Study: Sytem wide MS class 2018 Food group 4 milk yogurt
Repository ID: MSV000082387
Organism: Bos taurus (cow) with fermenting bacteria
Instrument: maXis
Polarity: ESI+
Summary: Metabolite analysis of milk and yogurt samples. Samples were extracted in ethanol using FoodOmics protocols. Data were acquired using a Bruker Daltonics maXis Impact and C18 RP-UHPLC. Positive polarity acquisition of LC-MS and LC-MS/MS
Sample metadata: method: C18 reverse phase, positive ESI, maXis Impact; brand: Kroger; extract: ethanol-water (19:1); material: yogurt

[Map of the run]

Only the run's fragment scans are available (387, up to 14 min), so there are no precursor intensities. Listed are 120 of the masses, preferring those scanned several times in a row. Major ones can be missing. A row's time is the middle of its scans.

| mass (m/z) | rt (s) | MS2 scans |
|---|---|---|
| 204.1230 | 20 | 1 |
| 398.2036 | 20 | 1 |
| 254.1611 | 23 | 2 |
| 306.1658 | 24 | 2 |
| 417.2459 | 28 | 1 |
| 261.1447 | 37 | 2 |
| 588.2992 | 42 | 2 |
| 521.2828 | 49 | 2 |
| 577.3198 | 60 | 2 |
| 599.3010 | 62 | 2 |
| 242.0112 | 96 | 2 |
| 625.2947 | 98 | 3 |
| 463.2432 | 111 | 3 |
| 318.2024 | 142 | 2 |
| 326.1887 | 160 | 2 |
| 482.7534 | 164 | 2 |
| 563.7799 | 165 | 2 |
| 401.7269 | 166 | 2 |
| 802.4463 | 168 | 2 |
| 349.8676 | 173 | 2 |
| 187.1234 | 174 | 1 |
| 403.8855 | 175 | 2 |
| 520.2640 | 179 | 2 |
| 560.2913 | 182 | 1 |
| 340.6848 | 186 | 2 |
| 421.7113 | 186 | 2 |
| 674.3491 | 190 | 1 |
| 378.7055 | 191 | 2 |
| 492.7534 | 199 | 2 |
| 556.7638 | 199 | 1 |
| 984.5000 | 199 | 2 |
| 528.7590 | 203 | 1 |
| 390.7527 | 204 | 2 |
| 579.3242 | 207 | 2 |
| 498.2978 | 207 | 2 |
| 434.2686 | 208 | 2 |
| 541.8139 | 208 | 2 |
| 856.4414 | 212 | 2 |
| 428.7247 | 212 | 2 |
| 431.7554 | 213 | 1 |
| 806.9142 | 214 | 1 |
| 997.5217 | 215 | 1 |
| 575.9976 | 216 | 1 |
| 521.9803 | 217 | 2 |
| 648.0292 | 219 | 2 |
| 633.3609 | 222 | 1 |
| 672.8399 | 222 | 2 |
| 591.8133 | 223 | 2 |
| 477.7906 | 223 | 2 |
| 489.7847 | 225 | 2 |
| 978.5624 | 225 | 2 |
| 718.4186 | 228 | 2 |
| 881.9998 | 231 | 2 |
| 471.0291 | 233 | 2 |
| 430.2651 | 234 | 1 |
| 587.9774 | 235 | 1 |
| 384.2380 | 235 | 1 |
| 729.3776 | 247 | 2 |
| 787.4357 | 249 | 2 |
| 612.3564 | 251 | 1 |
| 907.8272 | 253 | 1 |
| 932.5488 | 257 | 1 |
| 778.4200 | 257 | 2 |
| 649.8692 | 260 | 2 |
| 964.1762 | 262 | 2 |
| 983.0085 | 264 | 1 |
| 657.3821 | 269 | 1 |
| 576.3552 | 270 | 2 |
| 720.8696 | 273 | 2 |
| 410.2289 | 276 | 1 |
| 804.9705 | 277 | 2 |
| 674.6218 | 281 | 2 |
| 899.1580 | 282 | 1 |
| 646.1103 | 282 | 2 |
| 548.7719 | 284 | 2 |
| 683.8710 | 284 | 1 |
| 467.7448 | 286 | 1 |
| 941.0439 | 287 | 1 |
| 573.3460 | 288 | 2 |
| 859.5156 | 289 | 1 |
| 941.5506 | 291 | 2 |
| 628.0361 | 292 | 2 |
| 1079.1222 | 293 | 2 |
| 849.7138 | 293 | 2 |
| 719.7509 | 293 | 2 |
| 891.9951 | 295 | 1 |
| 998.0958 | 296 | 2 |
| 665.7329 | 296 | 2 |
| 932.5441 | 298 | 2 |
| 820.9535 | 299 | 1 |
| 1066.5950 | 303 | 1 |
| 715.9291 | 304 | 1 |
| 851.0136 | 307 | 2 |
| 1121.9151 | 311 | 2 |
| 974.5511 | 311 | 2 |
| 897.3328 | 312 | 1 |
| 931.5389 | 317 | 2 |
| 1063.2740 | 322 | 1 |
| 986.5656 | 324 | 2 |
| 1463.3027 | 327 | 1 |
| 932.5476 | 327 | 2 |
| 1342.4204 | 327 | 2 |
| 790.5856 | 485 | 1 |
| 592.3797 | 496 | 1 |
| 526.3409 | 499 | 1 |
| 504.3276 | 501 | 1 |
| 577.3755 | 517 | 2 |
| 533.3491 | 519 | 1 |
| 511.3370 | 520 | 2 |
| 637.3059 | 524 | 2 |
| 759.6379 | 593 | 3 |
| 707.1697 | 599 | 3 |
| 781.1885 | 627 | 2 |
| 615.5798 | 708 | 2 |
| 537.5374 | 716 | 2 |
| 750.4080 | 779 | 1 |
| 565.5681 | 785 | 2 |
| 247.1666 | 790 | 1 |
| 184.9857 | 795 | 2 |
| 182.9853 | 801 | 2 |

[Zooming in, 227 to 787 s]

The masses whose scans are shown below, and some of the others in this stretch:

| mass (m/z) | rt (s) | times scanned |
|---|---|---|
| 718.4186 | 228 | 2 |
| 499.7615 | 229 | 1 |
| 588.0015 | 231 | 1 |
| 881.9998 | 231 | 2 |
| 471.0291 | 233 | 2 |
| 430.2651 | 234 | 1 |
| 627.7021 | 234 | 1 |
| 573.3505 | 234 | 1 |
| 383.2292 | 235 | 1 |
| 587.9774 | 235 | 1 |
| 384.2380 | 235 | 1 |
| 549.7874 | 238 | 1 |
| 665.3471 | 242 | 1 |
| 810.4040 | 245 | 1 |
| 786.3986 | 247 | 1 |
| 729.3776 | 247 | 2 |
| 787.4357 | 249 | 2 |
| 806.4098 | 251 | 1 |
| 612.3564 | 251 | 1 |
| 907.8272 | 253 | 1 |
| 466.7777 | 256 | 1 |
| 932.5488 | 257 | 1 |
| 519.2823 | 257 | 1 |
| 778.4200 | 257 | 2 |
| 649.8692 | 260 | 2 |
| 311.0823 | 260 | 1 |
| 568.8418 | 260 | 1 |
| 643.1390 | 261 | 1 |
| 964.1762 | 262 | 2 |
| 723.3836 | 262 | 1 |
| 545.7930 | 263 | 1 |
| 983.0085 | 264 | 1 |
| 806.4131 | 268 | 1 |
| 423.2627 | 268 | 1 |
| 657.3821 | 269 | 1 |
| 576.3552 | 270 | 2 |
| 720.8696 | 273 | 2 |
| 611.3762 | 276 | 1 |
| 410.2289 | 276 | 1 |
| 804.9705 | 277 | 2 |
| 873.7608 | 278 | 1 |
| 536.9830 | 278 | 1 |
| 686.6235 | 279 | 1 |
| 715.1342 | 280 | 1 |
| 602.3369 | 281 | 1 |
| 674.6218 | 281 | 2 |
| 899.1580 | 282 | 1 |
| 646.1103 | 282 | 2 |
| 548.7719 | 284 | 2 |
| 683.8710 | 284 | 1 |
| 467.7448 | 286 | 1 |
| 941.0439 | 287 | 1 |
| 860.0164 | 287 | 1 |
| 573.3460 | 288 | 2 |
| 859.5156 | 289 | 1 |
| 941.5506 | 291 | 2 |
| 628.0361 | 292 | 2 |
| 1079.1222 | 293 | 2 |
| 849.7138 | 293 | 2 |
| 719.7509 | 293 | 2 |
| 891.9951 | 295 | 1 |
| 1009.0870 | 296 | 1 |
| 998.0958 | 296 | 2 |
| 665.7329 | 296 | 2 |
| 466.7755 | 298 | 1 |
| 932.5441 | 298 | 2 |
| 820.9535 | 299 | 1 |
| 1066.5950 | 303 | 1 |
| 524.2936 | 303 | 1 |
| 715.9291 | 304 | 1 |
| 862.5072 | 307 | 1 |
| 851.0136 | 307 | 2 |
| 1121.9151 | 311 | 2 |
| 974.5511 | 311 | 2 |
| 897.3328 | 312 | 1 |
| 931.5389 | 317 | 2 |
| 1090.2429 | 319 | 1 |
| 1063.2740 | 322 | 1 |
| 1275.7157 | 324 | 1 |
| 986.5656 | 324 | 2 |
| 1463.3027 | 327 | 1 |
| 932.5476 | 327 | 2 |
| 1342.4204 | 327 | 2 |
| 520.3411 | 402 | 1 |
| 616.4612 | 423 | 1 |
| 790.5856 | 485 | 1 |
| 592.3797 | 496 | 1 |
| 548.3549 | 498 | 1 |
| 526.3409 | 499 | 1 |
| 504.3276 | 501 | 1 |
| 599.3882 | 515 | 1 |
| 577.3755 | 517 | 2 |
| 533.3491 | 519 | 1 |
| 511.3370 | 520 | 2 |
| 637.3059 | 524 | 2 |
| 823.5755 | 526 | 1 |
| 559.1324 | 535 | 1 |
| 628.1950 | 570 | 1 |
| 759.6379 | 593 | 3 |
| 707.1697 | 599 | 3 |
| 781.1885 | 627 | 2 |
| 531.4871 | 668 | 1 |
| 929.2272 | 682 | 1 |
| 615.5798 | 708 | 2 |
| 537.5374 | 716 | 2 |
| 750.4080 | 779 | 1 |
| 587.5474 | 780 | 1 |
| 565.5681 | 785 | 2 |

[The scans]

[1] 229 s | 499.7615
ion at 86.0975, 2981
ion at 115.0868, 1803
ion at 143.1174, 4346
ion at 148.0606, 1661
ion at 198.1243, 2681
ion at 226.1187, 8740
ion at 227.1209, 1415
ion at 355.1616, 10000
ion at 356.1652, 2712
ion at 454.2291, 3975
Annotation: Low-mass fragments fit 115.0868 C5H11N2O+, 86.0975 C5H12N+.

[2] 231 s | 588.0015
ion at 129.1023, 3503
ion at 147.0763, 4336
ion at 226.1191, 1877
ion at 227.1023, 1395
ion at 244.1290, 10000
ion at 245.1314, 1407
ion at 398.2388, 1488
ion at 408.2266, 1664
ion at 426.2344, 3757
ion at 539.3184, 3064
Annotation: Low-mass fragments fit 147.0763 C5H11N2O3+.

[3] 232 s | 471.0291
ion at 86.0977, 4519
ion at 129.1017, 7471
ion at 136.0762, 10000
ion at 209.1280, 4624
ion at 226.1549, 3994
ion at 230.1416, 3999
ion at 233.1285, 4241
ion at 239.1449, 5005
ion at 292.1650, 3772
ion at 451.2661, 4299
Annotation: Low-mass fragments fit 136.0762 C8H10NO+.

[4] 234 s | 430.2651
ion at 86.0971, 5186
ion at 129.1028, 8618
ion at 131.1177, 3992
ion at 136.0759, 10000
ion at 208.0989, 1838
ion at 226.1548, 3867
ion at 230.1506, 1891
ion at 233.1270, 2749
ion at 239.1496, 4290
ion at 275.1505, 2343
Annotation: Low-mass fragments fit 129.1028 C6H13N2O+, 86.0971 C5H12N+.

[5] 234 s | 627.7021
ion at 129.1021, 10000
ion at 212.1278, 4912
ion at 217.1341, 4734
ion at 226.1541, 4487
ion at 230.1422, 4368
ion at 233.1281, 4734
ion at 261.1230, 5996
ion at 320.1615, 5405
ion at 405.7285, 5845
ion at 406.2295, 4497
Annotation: Not annotated.

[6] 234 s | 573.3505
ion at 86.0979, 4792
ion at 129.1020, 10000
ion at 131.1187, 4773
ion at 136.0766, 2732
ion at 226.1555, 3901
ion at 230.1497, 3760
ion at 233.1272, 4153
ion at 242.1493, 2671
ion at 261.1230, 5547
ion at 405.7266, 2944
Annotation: Low-mass fragments fit 136.0766 C8H10NO+, 131.1187 C6H15N2O+.

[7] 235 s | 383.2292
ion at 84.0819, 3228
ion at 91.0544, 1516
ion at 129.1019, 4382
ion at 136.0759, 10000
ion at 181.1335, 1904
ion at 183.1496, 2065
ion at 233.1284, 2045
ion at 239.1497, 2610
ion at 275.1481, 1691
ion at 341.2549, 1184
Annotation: Low-mass fragments fit 91.0544 C7H7+.

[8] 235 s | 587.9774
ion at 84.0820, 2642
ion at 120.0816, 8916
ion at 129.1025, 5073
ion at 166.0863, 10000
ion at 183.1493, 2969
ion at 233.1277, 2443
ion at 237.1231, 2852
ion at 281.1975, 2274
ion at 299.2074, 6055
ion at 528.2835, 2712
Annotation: Low-mass fragments fit 120.0816 C8H10N+.

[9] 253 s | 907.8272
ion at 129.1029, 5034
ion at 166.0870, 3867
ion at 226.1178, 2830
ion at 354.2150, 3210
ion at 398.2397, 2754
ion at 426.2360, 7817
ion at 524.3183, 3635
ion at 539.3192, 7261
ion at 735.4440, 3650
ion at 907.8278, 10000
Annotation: Low-mass fragments fit 129.1029 C6H13N2O+.

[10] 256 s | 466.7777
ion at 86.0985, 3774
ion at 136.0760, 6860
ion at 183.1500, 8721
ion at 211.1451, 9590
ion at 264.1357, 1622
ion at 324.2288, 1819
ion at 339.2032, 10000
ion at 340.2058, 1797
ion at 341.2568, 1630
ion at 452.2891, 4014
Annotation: No confident match or formula.

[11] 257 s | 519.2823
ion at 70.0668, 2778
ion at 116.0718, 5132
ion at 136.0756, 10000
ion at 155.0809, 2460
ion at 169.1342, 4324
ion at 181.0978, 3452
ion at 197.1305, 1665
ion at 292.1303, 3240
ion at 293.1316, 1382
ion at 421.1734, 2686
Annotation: Low-mass fragments fit 169.1342 C9H17N2O+, 116.0718 C5H10NO2+.

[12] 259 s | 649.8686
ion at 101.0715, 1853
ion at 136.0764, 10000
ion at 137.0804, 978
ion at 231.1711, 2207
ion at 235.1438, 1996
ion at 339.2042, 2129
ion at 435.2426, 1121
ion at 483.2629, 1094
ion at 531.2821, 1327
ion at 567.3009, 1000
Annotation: Low-mass fragments fit 136.0764 C8H10NO+, 101.0715 C4H9N2O+.

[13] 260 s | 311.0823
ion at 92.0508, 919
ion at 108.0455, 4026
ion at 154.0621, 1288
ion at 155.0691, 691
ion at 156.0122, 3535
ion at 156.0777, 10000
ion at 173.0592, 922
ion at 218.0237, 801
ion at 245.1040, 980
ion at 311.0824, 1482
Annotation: Likely Sulfadimethoxine, COc1cc(NS(=O)(=O)c2ccc(N)cc2)nc(OC)n1 (C12H14N4O4S, [M+H]+). Confidence 0.79.
Peak formulas, by exact mass:
311.0824 precursor
245.1040 C12H13N4O2+ (loss of H2O2S)
218.0237 C6H8N3O4S+ (piece *S(=O)(=O)Nc1cc(OC)nc(OC)n1)
156.0777 C6H10N3O2+ (piece *Nc1cc(OC)nc(OC)n1)
156.0122 C6H6NO2S+ (piece *S(=O)(=O)c1ccc(N)cc1)
154.0621 C6H8N3O2+ (piece *Nc1cc(OC)nc(OC)n1)
108.0455 C6H6NO+
92.0508 C6H6N+ (piece *c1ccc(N)cc1)
Candidates for C12H14N4O4S [M+H]+, with the chance of each:
Sulfadimethoxine, COc1cc(NS(=O)(=O)c2ccc(N)cc2)nc(OC)n1, p=79%
sulphamoprine, COc1cc(OC)nc(NS(=O)(=O)c2ccc(N)cc2)n1, p=9%
Sulfadoxine, COc1ncnc(NS(=O)(=O)c2ccc(N)cc2)c1OC, p=5%
other, p=7%

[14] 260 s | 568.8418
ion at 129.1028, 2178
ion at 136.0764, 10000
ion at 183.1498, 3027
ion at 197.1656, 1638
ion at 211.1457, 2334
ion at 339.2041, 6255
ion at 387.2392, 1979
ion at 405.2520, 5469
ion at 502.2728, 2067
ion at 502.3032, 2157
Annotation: Low-mass fragments fit 136.0764 C8H10NO+, 129.1028 C6H13N2O+.

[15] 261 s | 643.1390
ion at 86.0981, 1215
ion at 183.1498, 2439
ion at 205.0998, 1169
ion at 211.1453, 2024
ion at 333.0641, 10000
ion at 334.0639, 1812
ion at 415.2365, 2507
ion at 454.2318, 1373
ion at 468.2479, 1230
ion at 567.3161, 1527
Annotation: Comes out with scan 13, and the two masses fit one molecule, C12H14N4O4S, as [M+H]+ there and [2M+Na]+ here. The ion is then C24H28N8NaO8S2+.
Peak formulas, by exact mass:
415.2365 C23H27N8+
183.1498 C10H19N2O+

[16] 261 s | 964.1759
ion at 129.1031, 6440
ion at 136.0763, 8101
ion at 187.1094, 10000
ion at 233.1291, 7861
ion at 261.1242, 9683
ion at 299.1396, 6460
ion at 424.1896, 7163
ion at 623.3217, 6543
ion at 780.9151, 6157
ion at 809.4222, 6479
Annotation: Low-mass fragments fit 136.0763 C8H10NO+, 129.1031 C6H13N2O+.

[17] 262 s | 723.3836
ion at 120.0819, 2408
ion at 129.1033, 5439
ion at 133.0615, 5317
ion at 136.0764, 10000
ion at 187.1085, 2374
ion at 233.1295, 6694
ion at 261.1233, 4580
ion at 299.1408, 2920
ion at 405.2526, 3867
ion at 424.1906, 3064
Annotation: Ranked ion formulas (unconfirmed): C38H56N2NaO10+, score 0.09. Low-mass fragments fit 136.0764 C8H10NO+, 129.1033 C6H13N2O+, 120.0819 C8H10N+.

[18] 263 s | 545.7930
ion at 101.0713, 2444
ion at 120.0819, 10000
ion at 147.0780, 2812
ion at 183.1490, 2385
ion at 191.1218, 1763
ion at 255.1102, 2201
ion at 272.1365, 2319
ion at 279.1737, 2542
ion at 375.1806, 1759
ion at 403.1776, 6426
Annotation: Low-mass fragments fit 120.0819 C8H10N+, 101.0713 C4H9N2O+.

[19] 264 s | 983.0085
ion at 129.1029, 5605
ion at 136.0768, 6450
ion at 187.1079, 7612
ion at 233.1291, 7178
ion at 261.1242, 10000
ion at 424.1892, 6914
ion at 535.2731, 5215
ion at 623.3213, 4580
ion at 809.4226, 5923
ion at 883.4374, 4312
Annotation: Low-mass fragments fit 136.0768 C8H10NO+, 129.1029 C6H13N2O+.

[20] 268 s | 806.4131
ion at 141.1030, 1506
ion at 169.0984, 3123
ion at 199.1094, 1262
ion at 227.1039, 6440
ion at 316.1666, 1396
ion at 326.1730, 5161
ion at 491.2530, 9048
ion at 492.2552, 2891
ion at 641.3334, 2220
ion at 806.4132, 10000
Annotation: Likely CC(N)C(=O)N1CCCC1C(=O)NC(Cc1ccccc1)C(=O)N1CCCC1C(=O)NC(CCC(=O)O)C(=O)NC(C(=O)NC(Cc1ccccc1)C(=O)O)C(C)C or a close isomer (C41H55N7O10, [M+H]+). Confidence 0.74. Class: Carboxylic acids and derivatives.
Peak formulas, by exact mass:
806.4132 precursor
491.2530 C24H35N4O7+
316.1666 C17H22N3O3+
199.1094 C9H15N2O3+
169.0984 C8H13N2O2+
141.1030 C7H13N2O+

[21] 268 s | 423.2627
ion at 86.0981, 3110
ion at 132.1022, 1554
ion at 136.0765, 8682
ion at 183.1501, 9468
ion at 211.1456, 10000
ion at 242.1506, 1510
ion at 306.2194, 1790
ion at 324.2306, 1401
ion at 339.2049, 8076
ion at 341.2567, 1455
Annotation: Low-mass fragments fit 136.0765 C8H10NO+, 132.1022 C6H14NO2+.

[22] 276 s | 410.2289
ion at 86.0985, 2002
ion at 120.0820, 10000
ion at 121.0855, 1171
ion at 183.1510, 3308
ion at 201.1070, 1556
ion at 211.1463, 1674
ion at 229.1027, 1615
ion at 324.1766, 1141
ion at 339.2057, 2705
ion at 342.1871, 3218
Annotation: Low-mass fragments fit 120.0820 C8H10N+.

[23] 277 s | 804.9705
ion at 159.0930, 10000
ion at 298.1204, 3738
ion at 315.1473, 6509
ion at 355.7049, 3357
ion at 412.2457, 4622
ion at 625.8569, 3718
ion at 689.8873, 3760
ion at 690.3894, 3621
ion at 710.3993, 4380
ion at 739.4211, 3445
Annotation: No confident match or formula.

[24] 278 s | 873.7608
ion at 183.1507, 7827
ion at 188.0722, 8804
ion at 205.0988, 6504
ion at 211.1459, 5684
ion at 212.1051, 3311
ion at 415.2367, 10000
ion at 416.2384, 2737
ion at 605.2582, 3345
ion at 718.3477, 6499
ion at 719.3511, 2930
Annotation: No annotation.

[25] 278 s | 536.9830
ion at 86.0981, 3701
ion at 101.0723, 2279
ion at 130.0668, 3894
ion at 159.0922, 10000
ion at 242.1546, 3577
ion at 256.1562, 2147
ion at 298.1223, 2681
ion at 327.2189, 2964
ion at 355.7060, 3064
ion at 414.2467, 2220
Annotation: Low-mass fragments fit 159.0922 C10H11N2+.

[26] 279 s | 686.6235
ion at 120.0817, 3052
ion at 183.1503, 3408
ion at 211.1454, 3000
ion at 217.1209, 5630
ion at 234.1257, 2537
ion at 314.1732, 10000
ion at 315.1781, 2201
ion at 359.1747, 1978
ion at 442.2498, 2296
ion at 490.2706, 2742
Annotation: Low-mass fragments fit 120.0817 C8H10N+.

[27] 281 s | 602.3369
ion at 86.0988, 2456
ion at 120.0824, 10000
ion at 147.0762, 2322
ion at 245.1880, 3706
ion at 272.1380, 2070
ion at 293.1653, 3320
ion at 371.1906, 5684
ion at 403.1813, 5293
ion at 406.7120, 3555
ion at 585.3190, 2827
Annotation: Low-mass fragments fit 147.0762 C5H11N2O3+.

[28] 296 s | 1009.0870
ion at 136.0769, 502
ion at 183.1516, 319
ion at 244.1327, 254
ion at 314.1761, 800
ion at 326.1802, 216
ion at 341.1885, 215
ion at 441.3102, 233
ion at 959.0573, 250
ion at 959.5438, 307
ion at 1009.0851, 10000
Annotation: Low-mass fragments fit 136.0769 C8H10NO+.

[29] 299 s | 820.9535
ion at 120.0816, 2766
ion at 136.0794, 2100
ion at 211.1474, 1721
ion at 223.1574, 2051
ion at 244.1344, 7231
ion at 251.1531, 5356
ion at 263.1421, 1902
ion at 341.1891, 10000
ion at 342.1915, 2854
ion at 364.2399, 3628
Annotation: Low-mass fragments fit 120.0816 C8H10N+.

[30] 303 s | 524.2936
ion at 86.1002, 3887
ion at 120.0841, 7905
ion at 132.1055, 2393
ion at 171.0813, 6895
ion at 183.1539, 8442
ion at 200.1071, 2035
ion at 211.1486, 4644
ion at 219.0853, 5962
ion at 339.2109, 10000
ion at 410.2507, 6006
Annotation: Not annotated.

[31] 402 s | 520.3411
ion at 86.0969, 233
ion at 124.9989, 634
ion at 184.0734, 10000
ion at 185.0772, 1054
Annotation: Likely the lipid LPC 18:2 (C26H50NO7P, [M+H]+). Confidence 0.84.
Peak formulas, by exact mass:
184.0734 C5H15NO4P+

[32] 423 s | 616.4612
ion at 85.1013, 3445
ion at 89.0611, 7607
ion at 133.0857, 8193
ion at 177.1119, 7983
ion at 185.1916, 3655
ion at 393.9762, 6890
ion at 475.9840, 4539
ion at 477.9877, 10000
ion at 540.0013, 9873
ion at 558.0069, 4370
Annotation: Ion C30H66NO11+, likely [M+NH4]+ of C30H62O11; structure open. Much of the strong signal is not assigned to this ion.

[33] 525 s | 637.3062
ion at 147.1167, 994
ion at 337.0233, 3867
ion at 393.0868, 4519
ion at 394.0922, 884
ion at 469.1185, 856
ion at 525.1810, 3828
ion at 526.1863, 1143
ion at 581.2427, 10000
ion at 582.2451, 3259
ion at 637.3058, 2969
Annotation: Tentative composition C33H51O8P2+. Confidence 0.58.
Peak formulas, by exact mass:
637.3058 precursor
581.2427 C29H43O8P2+ (loss of C4H8)
525.1810 C25H35O8P2+
469.1185 C21H27O8P2+
393.0868 C15H23O8P2+
337.0233 C11H15O8P2+
147.1167 C11H15+
Candidates for C33H50O8P2 [M+H]+, with the chance of each:
CC(C)(C)c1ccc(OP2(=O)OCC3(CO2)COP(=O)(Oc2ccc(C(C)(C)C)cc2C(C)(C)C)OC3)c(C(C)(C)C)c1, p=47%
other, p=53%

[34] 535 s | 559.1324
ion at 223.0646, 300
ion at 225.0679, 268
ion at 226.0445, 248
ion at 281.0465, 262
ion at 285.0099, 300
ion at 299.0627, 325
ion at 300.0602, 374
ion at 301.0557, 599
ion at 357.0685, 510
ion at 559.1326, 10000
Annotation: Reads as siloxane background ion. This scan alone may not settle the call. Confidence 0.93.

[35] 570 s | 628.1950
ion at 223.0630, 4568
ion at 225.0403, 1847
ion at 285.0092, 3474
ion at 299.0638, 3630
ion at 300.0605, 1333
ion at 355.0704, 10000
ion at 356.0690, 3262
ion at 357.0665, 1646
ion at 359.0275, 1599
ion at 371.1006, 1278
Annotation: Reads as siloxane background ion. Confidence 0.95.

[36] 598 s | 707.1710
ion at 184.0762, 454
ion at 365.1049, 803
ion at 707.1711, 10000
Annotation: Reads as siloxane background ion. This scan alone may not settle the call. Confidence 0.93.

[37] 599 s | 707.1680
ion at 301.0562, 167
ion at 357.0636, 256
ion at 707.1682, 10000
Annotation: Reads as siloxane background ion. This scan alone may not settle the call. Confidence 0.93.

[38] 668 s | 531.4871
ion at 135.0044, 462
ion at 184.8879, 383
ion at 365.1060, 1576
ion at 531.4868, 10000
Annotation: The ion is C32H64N2NaO2+. This ion alone may not settle the call.

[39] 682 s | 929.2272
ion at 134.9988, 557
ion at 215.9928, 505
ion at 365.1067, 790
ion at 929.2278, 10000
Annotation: Reads as siloxane background ion. This scan alone may not settle the call. Confidence 0.93.

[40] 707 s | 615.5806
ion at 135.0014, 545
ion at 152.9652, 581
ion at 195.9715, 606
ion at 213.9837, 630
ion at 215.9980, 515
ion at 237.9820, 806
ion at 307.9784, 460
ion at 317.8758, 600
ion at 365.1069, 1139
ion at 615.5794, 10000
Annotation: Reads as inorganic or metal-containing ion. This scan alone may not settle the call. Confidence 0.78.

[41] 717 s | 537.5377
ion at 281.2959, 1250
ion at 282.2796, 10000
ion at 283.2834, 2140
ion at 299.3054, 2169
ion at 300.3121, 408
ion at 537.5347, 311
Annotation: [M+H]+ of C34H68N2O2; a weak lead is N-[2-(hexadecanoylamino)ethyl]hexadecanamide, CCCCCCCCCCCCCCCC(=O)NCCNC(=O)CCCCCCCCCCCCCCC or something close to it. Confidence 0.68. Class: Fatty Acyls.
Peak formulas, by exact mass:
537.5347 precursor
299.3054 C18H39N2O+
282.2796 C18H36NO+
281.2959 C18H37N2+

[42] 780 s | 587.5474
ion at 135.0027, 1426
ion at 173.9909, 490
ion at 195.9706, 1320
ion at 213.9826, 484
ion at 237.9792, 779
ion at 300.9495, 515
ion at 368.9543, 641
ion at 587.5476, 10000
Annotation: Reads as inorganic or metal-containing ion. Confidence 0.80.

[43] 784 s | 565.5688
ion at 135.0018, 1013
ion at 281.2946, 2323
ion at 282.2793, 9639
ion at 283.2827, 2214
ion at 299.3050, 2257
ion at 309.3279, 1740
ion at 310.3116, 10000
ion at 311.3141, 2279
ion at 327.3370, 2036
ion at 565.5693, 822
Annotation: Tentative composition C36H73N2O2+. The call may need more than this one scan. Confidence 0.72.
Peak formulas, by exact mass:
565.5693 precursor
327.3370 C20H43N2O+
310.3116 C20H40NO+
309.3279 C20H41N2+
282.2793 C18H36NO+
Candidates for C36H72N2O2 [M+H]+, with the chance of each:
N-[2-(hexadecanoylamino)ethyl]octadecanamide, CCCCCCCCCCCCCCCCCC(=O)NCCNC(=O)CCCCCCCCCCCCCCC, p=10%
CCCCCCCCCCCCCCCC(=O)NCCN(CC)C(=O)CCCCCCCCCCCCCCC (in silico), p=4%
other, p=86%

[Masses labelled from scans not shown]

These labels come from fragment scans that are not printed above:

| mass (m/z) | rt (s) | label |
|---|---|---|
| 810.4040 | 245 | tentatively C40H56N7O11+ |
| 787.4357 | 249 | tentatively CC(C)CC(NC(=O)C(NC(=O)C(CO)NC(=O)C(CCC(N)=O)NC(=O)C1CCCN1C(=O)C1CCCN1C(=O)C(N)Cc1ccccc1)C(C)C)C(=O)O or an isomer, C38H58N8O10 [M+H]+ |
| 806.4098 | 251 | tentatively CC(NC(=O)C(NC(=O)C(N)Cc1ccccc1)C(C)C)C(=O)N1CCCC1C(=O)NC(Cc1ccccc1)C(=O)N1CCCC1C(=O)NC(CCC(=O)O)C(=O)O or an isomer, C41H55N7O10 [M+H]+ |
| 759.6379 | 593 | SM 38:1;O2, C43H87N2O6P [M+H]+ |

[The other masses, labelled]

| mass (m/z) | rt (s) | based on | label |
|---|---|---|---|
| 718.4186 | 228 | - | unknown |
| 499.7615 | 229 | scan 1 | unknown |
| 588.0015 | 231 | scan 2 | unknown |
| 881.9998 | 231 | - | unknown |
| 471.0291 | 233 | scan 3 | unknown |
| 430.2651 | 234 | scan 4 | unknown |
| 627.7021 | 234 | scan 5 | unknown |
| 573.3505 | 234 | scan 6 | unknown |
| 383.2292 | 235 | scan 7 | unknown |
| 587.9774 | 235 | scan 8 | unknown |
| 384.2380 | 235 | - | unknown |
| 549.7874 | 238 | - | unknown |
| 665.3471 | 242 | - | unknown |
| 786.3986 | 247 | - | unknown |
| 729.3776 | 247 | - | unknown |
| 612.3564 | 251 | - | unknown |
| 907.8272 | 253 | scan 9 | unknown |
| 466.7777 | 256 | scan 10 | unknown |
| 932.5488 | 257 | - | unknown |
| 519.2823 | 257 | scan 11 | unknown |
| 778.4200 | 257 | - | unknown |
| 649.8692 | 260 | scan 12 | unknown |
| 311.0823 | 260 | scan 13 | likely Sulfadimethoxine, C12H14N4O4S [M+H]+, often an added standard |
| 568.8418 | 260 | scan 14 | unknown |
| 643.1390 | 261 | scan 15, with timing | probably [2M+Na]+ of the molecule that gives 311.0823 (likely Sulfadimethoxine), often an added standard |
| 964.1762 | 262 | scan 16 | unknown |
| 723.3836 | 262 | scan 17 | unknown |
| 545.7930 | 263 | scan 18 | unknown |
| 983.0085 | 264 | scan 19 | unknown |
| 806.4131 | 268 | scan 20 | likely CC(N)C(=O)N1CCCC1C(=O)NC(Cc1ccccc1)C(=O)N1CCCC1C(=O)NC(CCC(=O)O)C(=O)NC(C(=O)NC(Cc1ccccc1)C(=O)O)C(C)C or an isomer, C41H55N7O10 [M+H]+ |
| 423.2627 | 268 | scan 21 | unknown |
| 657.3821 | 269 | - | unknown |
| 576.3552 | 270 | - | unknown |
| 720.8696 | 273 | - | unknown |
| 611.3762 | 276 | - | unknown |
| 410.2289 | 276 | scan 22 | unknown |
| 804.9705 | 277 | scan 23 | unknown |
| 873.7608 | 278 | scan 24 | unknown |
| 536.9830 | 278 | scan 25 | unknown |
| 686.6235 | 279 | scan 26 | unknown |
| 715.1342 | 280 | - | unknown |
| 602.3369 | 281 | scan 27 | unknown |
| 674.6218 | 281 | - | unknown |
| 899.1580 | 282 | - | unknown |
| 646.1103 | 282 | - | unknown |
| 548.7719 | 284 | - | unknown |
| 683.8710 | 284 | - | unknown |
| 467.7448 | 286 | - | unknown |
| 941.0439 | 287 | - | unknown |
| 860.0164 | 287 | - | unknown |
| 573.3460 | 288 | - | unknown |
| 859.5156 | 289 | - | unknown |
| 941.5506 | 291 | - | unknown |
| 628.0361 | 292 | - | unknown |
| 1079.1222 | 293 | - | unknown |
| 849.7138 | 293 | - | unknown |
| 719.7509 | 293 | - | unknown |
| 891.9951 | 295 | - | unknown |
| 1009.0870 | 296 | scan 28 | unknown |
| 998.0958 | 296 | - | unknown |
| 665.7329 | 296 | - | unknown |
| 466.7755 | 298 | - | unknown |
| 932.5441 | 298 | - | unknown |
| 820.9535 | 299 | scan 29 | unknown |
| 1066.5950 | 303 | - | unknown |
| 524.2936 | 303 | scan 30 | unknown |
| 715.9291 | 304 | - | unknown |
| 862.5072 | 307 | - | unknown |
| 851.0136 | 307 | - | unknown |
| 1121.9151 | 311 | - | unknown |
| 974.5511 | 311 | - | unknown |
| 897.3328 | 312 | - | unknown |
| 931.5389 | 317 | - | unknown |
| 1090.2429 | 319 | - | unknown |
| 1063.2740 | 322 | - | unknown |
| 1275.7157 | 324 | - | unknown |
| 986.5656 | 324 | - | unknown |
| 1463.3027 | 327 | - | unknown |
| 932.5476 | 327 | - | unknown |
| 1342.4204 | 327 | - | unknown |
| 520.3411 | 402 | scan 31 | likely LPC 18:2, C26H50NO7P [M+H]+ |
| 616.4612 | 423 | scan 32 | probably C30H62O11 [M+NH4]+ (the spectrum may be mixed) |
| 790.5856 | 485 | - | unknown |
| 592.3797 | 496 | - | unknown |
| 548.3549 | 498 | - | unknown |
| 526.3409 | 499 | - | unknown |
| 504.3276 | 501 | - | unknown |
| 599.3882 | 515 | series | likely an ethoxylated polymer, one of a series with steps of C2H4O |
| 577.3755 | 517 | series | likely an ethoxylated polymer, one of a series with steps of C2H4O |
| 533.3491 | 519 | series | likely an ethoxylated polymer, one of a series with steps of C2H4O |
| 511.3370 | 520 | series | likely an ethoxylated polymer, one of a series with steps of C2H4O |
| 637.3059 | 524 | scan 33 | tentatively C33H51O8P2+ |
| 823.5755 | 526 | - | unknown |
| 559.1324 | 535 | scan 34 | probably a siloxane background ion |
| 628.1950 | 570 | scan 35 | probably a siloxane background ion |
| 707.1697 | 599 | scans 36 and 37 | probably a siloxane background ion |
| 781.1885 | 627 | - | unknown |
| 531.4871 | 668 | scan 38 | probably C32H64N2NaO2+ |
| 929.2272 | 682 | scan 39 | probably a siloxane background ion |
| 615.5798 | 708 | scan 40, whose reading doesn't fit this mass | unknown |
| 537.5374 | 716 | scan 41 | tentatively N-[2-(hexadecanoylamino)ethyl]hexadecanamide or an isomer, C34H68N2O2 [M+H]+, usually a lab contaminant |
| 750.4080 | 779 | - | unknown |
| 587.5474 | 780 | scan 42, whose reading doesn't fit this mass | unknown |
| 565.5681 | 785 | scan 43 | tentatively C36H73N2O2+ |

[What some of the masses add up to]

- At 260 s, 2 masses probably come from one molecule, likely Sulfadimethoxine (C12H14N4O4S), often an added standard: 311.0823 [M+H]+ and 643.1390 [2M+Na]+.